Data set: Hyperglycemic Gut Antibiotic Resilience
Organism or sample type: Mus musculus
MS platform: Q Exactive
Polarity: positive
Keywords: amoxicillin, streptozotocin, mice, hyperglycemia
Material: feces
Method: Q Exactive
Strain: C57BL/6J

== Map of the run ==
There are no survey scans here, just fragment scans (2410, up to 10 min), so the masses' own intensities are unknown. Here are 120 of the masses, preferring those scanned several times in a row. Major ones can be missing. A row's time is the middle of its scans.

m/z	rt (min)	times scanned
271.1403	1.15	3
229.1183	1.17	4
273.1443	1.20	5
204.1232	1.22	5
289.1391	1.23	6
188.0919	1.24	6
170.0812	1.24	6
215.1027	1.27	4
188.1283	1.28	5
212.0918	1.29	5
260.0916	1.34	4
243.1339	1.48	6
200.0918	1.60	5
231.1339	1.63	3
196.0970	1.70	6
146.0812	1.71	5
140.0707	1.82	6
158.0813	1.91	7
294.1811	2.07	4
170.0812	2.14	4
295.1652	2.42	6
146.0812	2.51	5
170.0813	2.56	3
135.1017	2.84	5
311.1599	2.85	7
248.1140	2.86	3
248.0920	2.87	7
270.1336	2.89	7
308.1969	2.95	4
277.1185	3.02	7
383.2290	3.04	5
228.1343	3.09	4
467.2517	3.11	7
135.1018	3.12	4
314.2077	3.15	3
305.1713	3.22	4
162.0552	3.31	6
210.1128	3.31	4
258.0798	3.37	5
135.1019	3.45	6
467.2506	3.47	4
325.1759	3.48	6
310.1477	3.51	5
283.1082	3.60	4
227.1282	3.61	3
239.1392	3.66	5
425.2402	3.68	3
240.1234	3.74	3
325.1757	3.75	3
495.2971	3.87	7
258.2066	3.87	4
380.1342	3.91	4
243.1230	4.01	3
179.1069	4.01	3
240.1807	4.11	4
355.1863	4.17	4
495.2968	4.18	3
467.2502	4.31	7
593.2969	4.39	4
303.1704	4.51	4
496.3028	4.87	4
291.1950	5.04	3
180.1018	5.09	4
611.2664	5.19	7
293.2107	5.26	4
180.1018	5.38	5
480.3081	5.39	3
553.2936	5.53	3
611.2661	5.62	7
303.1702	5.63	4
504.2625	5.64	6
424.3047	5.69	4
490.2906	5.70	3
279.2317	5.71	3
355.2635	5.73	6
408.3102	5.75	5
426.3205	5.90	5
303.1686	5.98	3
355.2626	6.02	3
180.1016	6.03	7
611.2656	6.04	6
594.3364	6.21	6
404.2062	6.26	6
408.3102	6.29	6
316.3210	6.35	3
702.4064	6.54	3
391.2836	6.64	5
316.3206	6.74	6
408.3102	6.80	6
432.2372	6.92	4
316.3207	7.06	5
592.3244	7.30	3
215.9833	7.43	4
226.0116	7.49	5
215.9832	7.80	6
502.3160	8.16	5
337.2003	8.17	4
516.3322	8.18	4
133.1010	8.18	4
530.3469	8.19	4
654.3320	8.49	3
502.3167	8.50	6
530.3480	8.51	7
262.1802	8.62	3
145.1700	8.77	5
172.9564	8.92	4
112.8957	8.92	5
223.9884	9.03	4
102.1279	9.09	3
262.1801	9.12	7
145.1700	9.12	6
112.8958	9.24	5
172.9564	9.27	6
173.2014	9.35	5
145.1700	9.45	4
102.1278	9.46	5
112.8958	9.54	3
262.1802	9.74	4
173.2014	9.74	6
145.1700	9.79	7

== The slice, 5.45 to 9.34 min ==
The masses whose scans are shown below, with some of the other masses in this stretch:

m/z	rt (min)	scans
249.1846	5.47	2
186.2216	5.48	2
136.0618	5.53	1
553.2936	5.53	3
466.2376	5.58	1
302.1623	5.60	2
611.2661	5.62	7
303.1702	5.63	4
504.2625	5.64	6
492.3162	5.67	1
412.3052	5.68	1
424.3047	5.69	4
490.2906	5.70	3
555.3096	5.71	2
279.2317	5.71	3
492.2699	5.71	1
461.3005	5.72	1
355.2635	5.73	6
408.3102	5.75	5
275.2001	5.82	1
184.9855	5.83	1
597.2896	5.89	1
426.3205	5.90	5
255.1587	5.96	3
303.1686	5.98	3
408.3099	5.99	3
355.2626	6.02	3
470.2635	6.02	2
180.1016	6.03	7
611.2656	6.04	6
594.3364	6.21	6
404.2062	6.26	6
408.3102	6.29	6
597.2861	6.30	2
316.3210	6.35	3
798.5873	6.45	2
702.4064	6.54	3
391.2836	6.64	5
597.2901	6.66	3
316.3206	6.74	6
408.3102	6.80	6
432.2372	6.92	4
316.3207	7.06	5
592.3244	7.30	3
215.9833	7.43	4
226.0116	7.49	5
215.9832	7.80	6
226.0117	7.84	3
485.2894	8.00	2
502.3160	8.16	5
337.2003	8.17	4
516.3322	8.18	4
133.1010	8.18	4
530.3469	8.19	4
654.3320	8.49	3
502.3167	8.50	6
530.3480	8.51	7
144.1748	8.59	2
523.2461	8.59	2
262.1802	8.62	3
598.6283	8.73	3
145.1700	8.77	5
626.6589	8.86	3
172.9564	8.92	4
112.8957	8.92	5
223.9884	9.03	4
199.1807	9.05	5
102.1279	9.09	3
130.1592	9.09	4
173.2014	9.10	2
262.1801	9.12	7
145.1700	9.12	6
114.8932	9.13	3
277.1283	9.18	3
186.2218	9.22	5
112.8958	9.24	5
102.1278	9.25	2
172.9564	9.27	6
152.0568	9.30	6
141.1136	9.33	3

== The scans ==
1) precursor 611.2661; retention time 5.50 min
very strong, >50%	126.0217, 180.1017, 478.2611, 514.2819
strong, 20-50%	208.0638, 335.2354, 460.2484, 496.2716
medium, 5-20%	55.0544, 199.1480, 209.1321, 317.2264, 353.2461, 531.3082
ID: Likely formula C26H43NO10S2 ([M+NH4]+, ion C26H47N2O10S2+). Estimated probability 0.83.
Fragment ions: 531.3082 C26H47N2O7S+ (SO3 lost) | 514.2819 C26H44NO7S+ (H3NO3S lost) | 460.2484 C23H40O7S+• | 208.0638 C7H14NO4S+ | 199.1480 C15H19+ | 180.1017 C10H14NO2+ | 126.0217 C2H8NO3S+ | 55.0544 C4H7+
Chance of each structure for C26H43NO10S2 [M+NH4]+: CC(CCC(=O)NCCS(=O)(=O)O)C1CCC2C3C(=O)CC4CC(OS(=O)(=O)O)CCC4(C)C3CC(O)C12C (in silico): 0.06 | CC(CCC(=O)NCCS(=O)(=O)O)C1CCC2C3C(OS(=O)(=O)O)CC4CC(=O)CCC4(C)C3CC(O)C12C (in silico): 0.04 | not listed: 0.90

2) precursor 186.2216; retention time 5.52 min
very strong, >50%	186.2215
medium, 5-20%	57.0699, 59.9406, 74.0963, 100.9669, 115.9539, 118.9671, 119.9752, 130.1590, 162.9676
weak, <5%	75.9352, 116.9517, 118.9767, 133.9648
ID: Ion formula C12H28N+; adduct and structure open.

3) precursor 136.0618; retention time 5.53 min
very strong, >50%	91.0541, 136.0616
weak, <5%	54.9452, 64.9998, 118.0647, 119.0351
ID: Ion formula C5H6N5+; adduct and structure open.

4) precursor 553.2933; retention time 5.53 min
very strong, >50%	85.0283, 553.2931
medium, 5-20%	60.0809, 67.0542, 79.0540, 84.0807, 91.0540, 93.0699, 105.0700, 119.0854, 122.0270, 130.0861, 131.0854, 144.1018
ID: Fragments with one fitting formula: 144.1018 C7H14NO2+, 131.0854 C10H11+, 130.0861 C6H12NO2+, 119.0854 C9H11+, 105.0700 C8H9+, 93.0699 C7H9+, 91.0540 C7H7+, 85.0283 C4H5O2+, 84.0807 C5H10N+, 79.0540 C6H7+, 67.0542 C5H7+, 60.0809 C3H10N+. Ranked ion formulas (unconfirmed): C28H45N2O7S+ 0.41. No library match.

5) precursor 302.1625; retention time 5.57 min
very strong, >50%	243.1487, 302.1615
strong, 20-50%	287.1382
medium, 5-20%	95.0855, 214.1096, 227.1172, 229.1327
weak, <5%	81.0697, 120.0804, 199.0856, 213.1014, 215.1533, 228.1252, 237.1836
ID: Fragments with one fitting formula: 120.0804 C8H10N+, 95.0855 C7H11+, 81.0697 C6H9+. Formula: undetermined. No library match.

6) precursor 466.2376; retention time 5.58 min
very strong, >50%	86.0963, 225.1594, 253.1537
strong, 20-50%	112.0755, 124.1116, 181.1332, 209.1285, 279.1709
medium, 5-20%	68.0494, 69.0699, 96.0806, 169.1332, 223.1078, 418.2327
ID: Mass differences fit CH4S to 418.2327. Fragments with one fitting formula: 124.1116 C8H14N+, 112.0755 C6H10NO+, 96.0806 C6H10N+, 86.0963 C5H12N+, 69.0699 C5H9+, 68.0494 C4H6N+. Ranked ion formulas (unconfirmed): C23H36N3O5S+ 0.11. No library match.

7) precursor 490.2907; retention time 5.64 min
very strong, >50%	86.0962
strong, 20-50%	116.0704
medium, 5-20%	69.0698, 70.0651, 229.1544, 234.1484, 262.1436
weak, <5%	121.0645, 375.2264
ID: Likely formula C26H39N3O6 ([M+H]+, ion C26H40N3O6+). Estimated probability 0.86. Likely class: Carboxylic acids and derivatives.
Fragment ions: 262.1436 C15H20NO3+ | 234.1484 C14H20NO2+ | 229.1544 C11H21N2O3+ | 116.0704 C5H10NO2+ | 86.0962 C5H12N+ | 70.0651 C4H8N+ | 69.0698 C5H9+

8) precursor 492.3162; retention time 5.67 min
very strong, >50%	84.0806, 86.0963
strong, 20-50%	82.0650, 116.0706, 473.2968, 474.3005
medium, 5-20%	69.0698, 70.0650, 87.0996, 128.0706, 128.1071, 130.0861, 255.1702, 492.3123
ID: Best ion formula, uncertain: C27H43N2O6+. The selected precursor is its M+1 isotope peak. Estimated probability 0.57.

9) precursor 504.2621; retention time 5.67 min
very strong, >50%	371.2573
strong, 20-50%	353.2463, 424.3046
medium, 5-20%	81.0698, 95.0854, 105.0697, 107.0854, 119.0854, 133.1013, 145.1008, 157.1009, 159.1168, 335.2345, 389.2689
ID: Ion formula C24H42NO8S+; adduct and structure open. Some main peaks are unassigned, so the spectrum may be mixed.

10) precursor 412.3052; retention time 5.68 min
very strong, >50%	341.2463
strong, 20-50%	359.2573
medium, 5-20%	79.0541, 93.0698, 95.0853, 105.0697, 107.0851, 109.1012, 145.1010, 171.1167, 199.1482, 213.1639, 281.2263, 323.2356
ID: Tentatively Norcholic acid, CC(CC(=O)O)C1CCC2C3C(O)CC4CC(O)CCC4(C)C3CC(O)C12C (C23H38O5, [M+NH4]+). Estimated probability 0.51. Likely class: Steroids and steroid derivatives.
Fragment ions: 359.2573 C23H35O3+ (2 H2O + NH3 lost) | 341.2463 C23H33O2+ | 323.2356 C23H31O+ | 281.2263 C21H29+ | 213.1639 C16H21+ | 199.1482 C15H19+ | 171.1167 C13H15+ | 145.1010 C11H13+ | 109.1012 C8H13+ | 107.0851 C8H11+ | 105.0697 C8H9+ | 95.0853 C7H11+ | 93.0698 C7H9+ | 79.0541 C6H7+
Chance of each structure for C23H38O5 [M+NH4]+: Norcholic acid, CC(CC(=O)O)C1CCC2C3C(O)CC4CC(O)CCC4(C)C3CC(O)C12C: 0.51 | CC(CCC(=O)O)C1CCC2C1C(O)CC1C2C(O)CC2CC(O)CCC21C: 0.08 | CC(CCC(=O)O)C1CCC2C3C(O)CC4CC(O)CCC4C3CC(O)C12C: 0.05 | Noravicholic acid, CC(CC(=O)O)C1C(O)CC2C3C(O)CC4CC(O)CCC4(C)C3CCC21C: 0.04 | CC(CCC(=O)O)C1C(O)CC2C1CCC1C2C(O)CC2CC(O)CCC21C: 0.04 | not listed: 0.28

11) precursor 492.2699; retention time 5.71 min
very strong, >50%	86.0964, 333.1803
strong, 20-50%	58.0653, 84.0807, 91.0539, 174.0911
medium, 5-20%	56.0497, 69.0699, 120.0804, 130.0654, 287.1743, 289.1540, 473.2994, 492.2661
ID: Best ion formula, uncertain: C25H38N3O7+. Estimated probability 0.52.
Fragment ions: 492.2661 precursor | 333.1803 C18H25N2O4+ | 289.1540 C16H21N2O3+ | 287.1743 C17H23N2O2+ | 174.0911 C11H12NO+ | 130.0654 C9H8N+ | 120.0804 C8H10N+ | 91.0539 C7H7+ | 86.0964 C5H12N+ | 84.0807 C5H10N+ | 69.0699 C5H9+ | 58.0653 C3H8N+ | 56.0497 C3H6N+

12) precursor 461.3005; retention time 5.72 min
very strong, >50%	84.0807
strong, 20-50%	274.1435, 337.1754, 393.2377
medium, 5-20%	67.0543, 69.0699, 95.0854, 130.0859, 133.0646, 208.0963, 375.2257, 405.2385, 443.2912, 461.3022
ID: Likely formula C26H40N2O5 ([M+H]+, ion C26H41N2O5+). Estimated probability 0.87.
Fragment ions: 461.3022 precursor | 443.2912 C26H39N2O4+ (H2O lost) | 405.2385 C22H33N2O5+ (C4H8 lost) | 393.2377 C21H33N2O5+ (C5H8 lost) | 375.2257 C21H31N2O4+ (C5H10O lost) | 337.1754 C17H25N2O5+ | 274.1435 C16H20NO3+ | 208.0963 C11H14NO3+ | 133.0646 C9H9O+ | 130.0859 C6H12NO2+ | 95.0854 C7H11+ | 84.0807 C5H10N+ | 69.0699 C5H9+ | 67.0543 C5H7+

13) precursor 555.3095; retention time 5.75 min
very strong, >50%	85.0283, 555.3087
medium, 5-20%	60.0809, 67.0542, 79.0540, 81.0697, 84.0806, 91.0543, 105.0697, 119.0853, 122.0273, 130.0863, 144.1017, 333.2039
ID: Fragments with one fitting formula: 144.1017 C7H14NO2+, 130.0863 C6H12NO2+, 119.0853 C9H11+, 105.0697 C8H9+, 91.0543 C7H7+, 85.0283 C4H5O2+, 84.0806 C5H10N+, 81.0697 C6H9+, 79.0540 C6H7+, 67.0542 C5H7+, 60.0809 C3H10N+. Ranked ion formulas (unconfirmed): C28H47N2O7S+ 0.48. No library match.

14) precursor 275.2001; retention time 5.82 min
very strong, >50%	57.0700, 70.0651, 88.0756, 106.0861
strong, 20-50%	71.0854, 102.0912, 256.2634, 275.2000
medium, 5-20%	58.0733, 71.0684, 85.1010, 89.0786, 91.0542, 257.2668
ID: Fragments with one fitting formula: 91.0542 C7H7+, 85.1010 C6H13+, 71.0854 C5H11+, 70.0651 C4H8N+, 57.0700 C4H9+. Formula: undetermined. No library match.

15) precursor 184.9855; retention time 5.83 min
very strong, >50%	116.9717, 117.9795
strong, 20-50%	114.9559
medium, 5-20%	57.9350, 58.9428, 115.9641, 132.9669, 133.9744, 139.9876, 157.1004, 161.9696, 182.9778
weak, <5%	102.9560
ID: Likely inorganic or metal-containing ion. Estimated probability 0.80.

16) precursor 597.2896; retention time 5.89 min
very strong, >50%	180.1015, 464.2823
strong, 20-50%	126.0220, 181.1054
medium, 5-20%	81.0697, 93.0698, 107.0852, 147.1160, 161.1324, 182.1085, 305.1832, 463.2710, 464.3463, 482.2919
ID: Likely formula C26H45NO9S2 ([M+NH4]+, ion C26H49N2O9S2+). Estimated probability 0.72.
Fragment ions: 463.2710 C23H43O7S+ | 180.1015 C10H14NO2+ | 161.1324 C12H17+ | 147.1160 C11H15+ | 126.0220 C2H8NO3S+ | 107.0852 C8H11+ | 93.0698 C7H9+ | 81.0697 C6H9+
Chance of each structure for C26H45NO9S2 [M+NH4]+: Taurochenodeoxycholic acid 3-sulfate, CC(CCC(=O)NCCS(=O)(=O)O)C1CCC2C3C(O)CC4CC(OS(=O)(=O)O)CCC4(C)C3CCC12C: 0.19 | Taurochenodeoxycholic acid 7-sulfate, CC(CCC(=O)NCCS(=O)(=O)O)C1CCC2C3C(OS(=O)(=O)O)CC4CC(O)CCC4(C)C3CCC12C: 0.05 | not listed: 0.76

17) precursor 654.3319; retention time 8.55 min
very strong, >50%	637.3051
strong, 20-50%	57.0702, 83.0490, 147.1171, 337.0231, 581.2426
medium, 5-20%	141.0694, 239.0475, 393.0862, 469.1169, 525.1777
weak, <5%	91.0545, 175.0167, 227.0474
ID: Tentatively CC(C)(C)c1ccc(OP2(=O)OCC3(CO2)COP(=O)(Oc2ccc(C(C)(C)C)cc2C(C)(C)C)OC3)c(C(C)(C)C)c1 (C33H50O8P2, [M+NH4]+). Estimated probability 0.51.
Fragment ions: 637.3051 C33H51O8P2+ (NH3 lost) | 581.2426 C29H43O8P2+ (C4H11N lost) | 525.1777 C25H35O8P2+ | 469.1169 C21H27O8P2+ | 393.0862 C15H23O8P2+ | 337.0231 C11H15O8P2+ | 239.0475 C11H12O4P+ | 147.1171 C11H15+ | 141.0694 C11H9+ | 83.0490 C5H7O+ | 57.0702 C4H9+
Chance of each structure for C33H50O8P2 [M+NH4]+: CC(C)(C)c1ccc(OP2(=O)OCC3(CO2)COP(=O)(Oc2ccc(C(C)(C)C)cc2C(C)(C)C)OC3)c(C(C)(C)C)c1: 0.51 | not listed: 0.49

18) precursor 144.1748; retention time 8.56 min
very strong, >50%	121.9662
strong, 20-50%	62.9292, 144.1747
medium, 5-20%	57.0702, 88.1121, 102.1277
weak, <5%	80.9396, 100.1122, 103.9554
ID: Best ion formula, uncertain: C9H22N+. Some main peaks are unassigned, so the spectrum may be mixed.

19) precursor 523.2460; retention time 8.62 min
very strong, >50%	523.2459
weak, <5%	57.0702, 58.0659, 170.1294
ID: [M+K]+ of C29H40O6, probably CCCc1ccc(C2OC(C(O)CO)C3OC(c4ccc(CCC)cc4)OC(CCC)C3O2)cc1. This ion alone may not settle the call. Estimated probability 0.72.
Fragment ions: 523.2459 precursor | 57.0702 C4H9+

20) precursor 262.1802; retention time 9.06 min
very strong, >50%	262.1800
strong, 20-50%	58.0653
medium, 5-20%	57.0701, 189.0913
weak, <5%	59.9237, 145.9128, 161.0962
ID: Ion formula C16H24NO2+; adduct and structure open. Estimated probability 1.00.
Fragment ions: 262.1800 precursor | 189.0913 C12H13O2+ (C4H11N lost) | 161.0962 C11H13O+ | 58.0653 C3H8N+ | 57.0701 C4H9+

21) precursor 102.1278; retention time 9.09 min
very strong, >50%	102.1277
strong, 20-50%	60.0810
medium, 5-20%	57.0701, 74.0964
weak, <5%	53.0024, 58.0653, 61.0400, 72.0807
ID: Ion formula C6H16N+; adduct and structure open. Estimated probability 1.00. Likely class: Organonitrogen compounds.
Fragment ions: 102.1277 precursor | 74.0964 C4H12N+ (C2H4 lost) | 72.0807 C4H10N+ (C2H6 lost) | 60.0810 C3H10N+ (C3H6 lost) | 58.0653 C3H8N+ (C3H8 lost) | 57.0701 C4H9+ (C2H7N lost)

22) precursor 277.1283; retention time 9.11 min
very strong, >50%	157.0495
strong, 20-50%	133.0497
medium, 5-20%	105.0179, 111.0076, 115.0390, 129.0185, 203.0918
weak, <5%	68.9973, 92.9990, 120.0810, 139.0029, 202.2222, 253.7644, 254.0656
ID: C12H20O7, seen as [M+H]+. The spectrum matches Triethyl citrate, CCOC(=O)CC(O)(CC(=O)OCC)C(=O)OCC (MSI level 2). Stereochemistry is not determined. Belongs to Organic acids and derivatives > Carboxylic acids and derivatives.
Fragment ions: 203.0918 C9H15O5+ (C3H6O2 lost) | 157.0495 C7H9O4+ | 133.0497 C5H9O4+ | 129.0185 C5H5O4+ | 115.0390 C5H7O3+ | 111.0076 C5H3O3+ | 105.0179 C3H5O4+ | 68.9973 C3HO2+

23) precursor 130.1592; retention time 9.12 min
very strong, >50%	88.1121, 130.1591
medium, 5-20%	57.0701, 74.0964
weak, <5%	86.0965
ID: Ion formula C8H20N+; adduct and structure open. Estimated probability 1.00. Likely class: Organonitrogen compounds. May be an in-source fragment.
Fragment ions: 130.1591 precursor | 88.1121 C5H14N+ (C3H6 lost) | 74.0964 C4H12N+ (C4H8 lost) | 57.0701 C4H9+ (C4H11N lost)

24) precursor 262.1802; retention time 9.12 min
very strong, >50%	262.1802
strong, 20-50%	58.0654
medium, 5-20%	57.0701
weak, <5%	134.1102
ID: Likely formula C16H23NO2 ([M+H]+, ion C16H24NO2+). Estimated probability 0.92.
Fragment ions: 262.1802 precursor | 58.0654 C3H8N+ | 57.0701 C4H9+

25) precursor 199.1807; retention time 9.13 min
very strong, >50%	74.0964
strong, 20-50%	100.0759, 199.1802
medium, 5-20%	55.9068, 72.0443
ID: Likely formula C11H22N2O ([M+H]+, ion C11H23N2O+). Estimated probability 0.95. Likely class: Organic carbonic acids and derivatives.
Fragment ions: 199.1802 precursor | 100.0759 C5H10NO+ (C6H13N lost) | 74.0964 C4H12N+ | 72.0443 C3H6NO+
Chance of each structure for C11H22N2O [M+H]+: 3-cyclohexyl-1,1-diethylurea, CCN(CC)C(=O)NC1CCCCC1: 0.20 | not listed: 0.80

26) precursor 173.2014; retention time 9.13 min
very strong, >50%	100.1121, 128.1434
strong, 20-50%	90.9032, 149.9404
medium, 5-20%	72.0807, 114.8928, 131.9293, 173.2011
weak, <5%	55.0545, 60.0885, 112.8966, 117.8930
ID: Likely formula C10H24N2 ([M+H]+, ion C10H25N2+). Estimated probability 0.99. Likely class: Organonitrogen compounds.
Fragment ions: 173.2011 precursor | 128.1434 C8H18N+ (C2H7N lost) | 100.1121 C6H14N+ (C4H11N lost) | 72.0807 C4H10N+ | 55.0545 C4H7+

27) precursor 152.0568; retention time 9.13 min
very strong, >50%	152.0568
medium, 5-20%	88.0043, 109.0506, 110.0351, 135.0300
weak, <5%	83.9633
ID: Ion formula C5H6N5O+; adduct and structure open. Estimated probability 1.00.
Fragment ions: 152.0568 precursor | 135.0300 C5H3N4O+ (NH3 lost) | 110.0351 C4H4N3O+ (CH2N2 lost) | 109.0506 C4H5N4+ (HNCO lost)

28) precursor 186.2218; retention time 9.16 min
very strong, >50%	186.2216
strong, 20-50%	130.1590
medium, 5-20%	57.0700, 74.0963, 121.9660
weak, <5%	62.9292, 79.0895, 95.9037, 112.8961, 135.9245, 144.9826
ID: Ion formula C12H28N+; adduct and structure open. Estimated probability 1.00. Likely class: Organonitrogen compounds.
Fragment ions: 186.2216 precursor | 130.1590 C8H20N+ (C4H8 lost) | 74.0963 C4H12N+ | 57.0700 C4H9+

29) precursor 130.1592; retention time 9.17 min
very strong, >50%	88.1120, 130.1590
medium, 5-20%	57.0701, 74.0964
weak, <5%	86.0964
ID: Ion formula C8H20N+; adduct and structure open. Estimated probability 1.00. Likely class: Organonitrogen compounds. May be an in-source fragment.
Fragment ions: 130.1590 precursor | 88.1120 C5H14N+ (C3H6 lost) | 74.0964 C4H12N+ (C4H8 lost) | 57.0701 C4H9+ (C4H11N lost)

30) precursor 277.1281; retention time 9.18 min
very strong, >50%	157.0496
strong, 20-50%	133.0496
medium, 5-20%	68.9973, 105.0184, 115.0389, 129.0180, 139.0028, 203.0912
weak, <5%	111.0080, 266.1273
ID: [M+H]+, C12H20O7, C(O)(CC(=O)OCC)(CC(=O)OCC)C(=O)OCC, Triethyl citrate [level 2] A positional isomer or stereoisomer could give the same spectrum. Belongs to Organic acids and derivatives / Carboxylic acids and derivatives.
Fragment ions: 203.0912 C9H15O5+ (C3H6O2 lost) | 157.0496 C7H9O4+ | 133.0496 C5H9O4+ | 129.0180 C5H5O4+ | 115.0389 C5H7O3+ | 111.0080 C5H3O3+ | 105.0184 C3H5O4+ | 68.9973 C3HO2+

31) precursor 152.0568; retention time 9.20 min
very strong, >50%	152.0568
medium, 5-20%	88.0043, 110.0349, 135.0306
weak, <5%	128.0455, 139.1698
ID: Ion formula C5H6N5O+; adduct and structure open. Estimated probability 1.00. Likely class: Imidazopyrimidines.
Fragment ions: 152.0568 precursor | 135.0306 C5H3N4O+ (NH3 lost) | 110.0349 C4H4N3O+ (CH2N2 lost)

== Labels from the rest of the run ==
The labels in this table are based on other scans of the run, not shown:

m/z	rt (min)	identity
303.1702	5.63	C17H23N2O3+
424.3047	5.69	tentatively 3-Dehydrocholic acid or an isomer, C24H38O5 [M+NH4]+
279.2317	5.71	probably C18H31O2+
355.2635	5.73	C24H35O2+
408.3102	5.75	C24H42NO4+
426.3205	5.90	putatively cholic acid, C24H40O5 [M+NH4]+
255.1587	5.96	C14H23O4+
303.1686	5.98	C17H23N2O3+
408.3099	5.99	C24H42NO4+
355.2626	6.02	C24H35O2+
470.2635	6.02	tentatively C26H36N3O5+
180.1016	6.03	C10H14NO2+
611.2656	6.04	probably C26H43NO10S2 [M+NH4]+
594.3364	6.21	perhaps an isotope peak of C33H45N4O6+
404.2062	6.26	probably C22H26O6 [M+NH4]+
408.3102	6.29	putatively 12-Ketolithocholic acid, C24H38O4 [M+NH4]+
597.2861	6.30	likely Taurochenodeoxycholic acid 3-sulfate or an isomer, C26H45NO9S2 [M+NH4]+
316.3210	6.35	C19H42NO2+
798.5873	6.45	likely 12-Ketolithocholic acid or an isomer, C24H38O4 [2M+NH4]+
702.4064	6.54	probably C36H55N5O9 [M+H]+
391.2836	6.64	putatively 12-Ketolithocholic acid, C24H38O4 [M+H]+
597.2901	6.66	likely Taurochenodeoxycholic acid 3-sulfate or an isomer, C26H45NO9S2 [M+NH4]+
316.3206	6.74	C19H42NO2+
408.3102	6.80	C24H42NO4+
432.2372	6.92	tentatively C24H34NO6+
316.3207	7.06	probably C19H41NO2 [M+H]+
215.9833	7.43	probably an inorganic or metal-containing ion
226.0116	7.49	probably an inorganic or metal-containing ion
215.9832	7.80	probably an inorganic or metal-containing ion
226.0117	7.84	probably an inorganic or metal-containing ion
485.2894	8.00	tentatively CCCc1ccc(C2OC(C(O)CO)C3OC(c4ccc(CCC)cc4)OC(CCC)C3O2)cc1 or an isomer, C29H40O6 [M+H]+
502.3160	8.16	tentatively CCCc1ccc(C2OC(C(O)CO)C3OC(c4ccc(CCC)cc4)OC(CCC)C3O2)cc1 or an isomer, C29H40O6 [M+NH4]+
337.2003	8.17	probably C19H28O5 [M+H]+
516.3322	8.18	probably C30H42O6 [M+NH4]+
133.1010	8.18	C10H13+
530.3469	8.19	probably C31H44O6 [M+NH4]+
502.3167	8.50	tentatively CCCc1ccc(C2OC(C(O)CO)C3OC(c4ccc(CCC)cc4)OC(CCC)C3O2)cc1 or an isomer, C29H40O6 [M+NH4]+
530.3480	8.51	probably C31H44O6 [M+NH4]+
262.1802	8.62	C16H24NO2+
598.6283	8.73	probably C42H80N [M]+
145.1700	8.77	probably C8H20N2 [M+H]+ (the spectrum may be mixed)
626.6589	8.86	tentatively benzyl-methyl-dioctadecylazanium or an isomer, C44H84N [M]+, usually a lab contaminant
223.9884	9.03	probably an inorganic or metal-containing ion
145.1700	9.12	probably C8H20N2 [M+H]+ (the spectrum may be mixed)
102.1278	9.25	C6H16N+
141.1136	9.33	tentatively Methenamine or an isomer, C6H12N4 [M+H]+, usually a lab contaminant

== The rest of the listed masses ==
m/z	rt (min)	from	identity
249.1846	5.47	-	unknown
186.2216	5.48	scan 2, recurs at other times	probably C12H28N+ (perhaps background, or a peak's tail)
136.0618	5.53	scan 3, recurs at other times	probably C5H6N5+ (perhaps background, or a peak's tail)
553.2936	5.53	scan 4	unknown
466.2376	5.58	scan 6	unknown
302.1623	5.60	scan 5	unknown
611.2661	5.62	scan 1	probably C26H43NO10S2 [M+NH4]+
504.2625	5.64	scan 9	probably C24H42NO8S+ (the spectrum may be mixed)
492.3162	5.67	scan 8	perhaps an isotope peak of C27H43N2O6+
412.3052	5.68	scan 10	tentatively Norcholic acid, C23H38O5 [M+NH4]+
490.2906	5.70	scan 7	probably C26H39N3O6 [M+H]+
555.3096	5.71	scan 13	unknown
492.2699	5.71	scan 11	tentatively C25H38N3O7+
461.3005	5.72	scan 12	probably C26H40N2O5 [M+H]+
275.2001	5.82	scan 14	unknown
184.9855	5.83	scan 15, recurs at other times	probably an inorganic or metal-containing ion (perhaps background, or a peak's tail)
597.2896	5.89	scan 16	probably C26H45NO9S2 [M+NH4]+
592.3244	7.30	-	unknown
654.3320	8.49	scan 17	tentatively CC(C)(C)c1ccc(OP2(=O)OCC3(CO2)COP(=O)(Oc2ccc(C(C)(C)C)cc2C(C)(C)C)OC3)c(C(C)(C)C)c1, C33H50O8P2 [M+NH4]+, usually a lab contaminant
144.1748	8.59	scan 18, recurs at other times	tentatively C9H22N+ (the spectrum may be mixed) (perhaps background, or a peak's tail)
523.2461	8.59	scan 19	likely CCCc1ccc(C2OC(C(O)CO)C3OC(c4ccc(CCC)cc4)OC(CCC)C3O2)cc1, C29H40O6 [M+K]+
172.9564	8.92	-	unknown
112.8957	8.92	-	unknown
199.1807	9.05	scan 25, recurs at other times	probably C11H22N2O [M+H]+ (perhaps background, or a peak's tail)
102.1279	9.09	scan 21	C6H16N+
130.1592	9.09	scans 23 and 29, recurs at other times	C8H20N+ (perhaps background, or a peak's tail)
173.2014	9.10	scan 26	probably C10H24N2 [M+H]+
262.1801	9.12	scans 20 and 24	probably C16H23NO2 [M+H]+
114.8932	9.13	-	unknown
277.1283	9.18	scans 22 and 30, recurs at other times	putatively Triethyl citrate, C12H20O7 [M+H]+, usually a lab contaminant (perhaps background, or a peak's tail)
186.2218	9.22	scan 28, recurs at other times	C12H28N+ (perhaps background, or a peak's tail)
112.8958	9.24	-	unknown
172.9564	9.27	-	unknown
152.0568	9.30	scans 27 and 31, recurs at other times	C5H6N5O+ (perhaps background, or a peak's tail)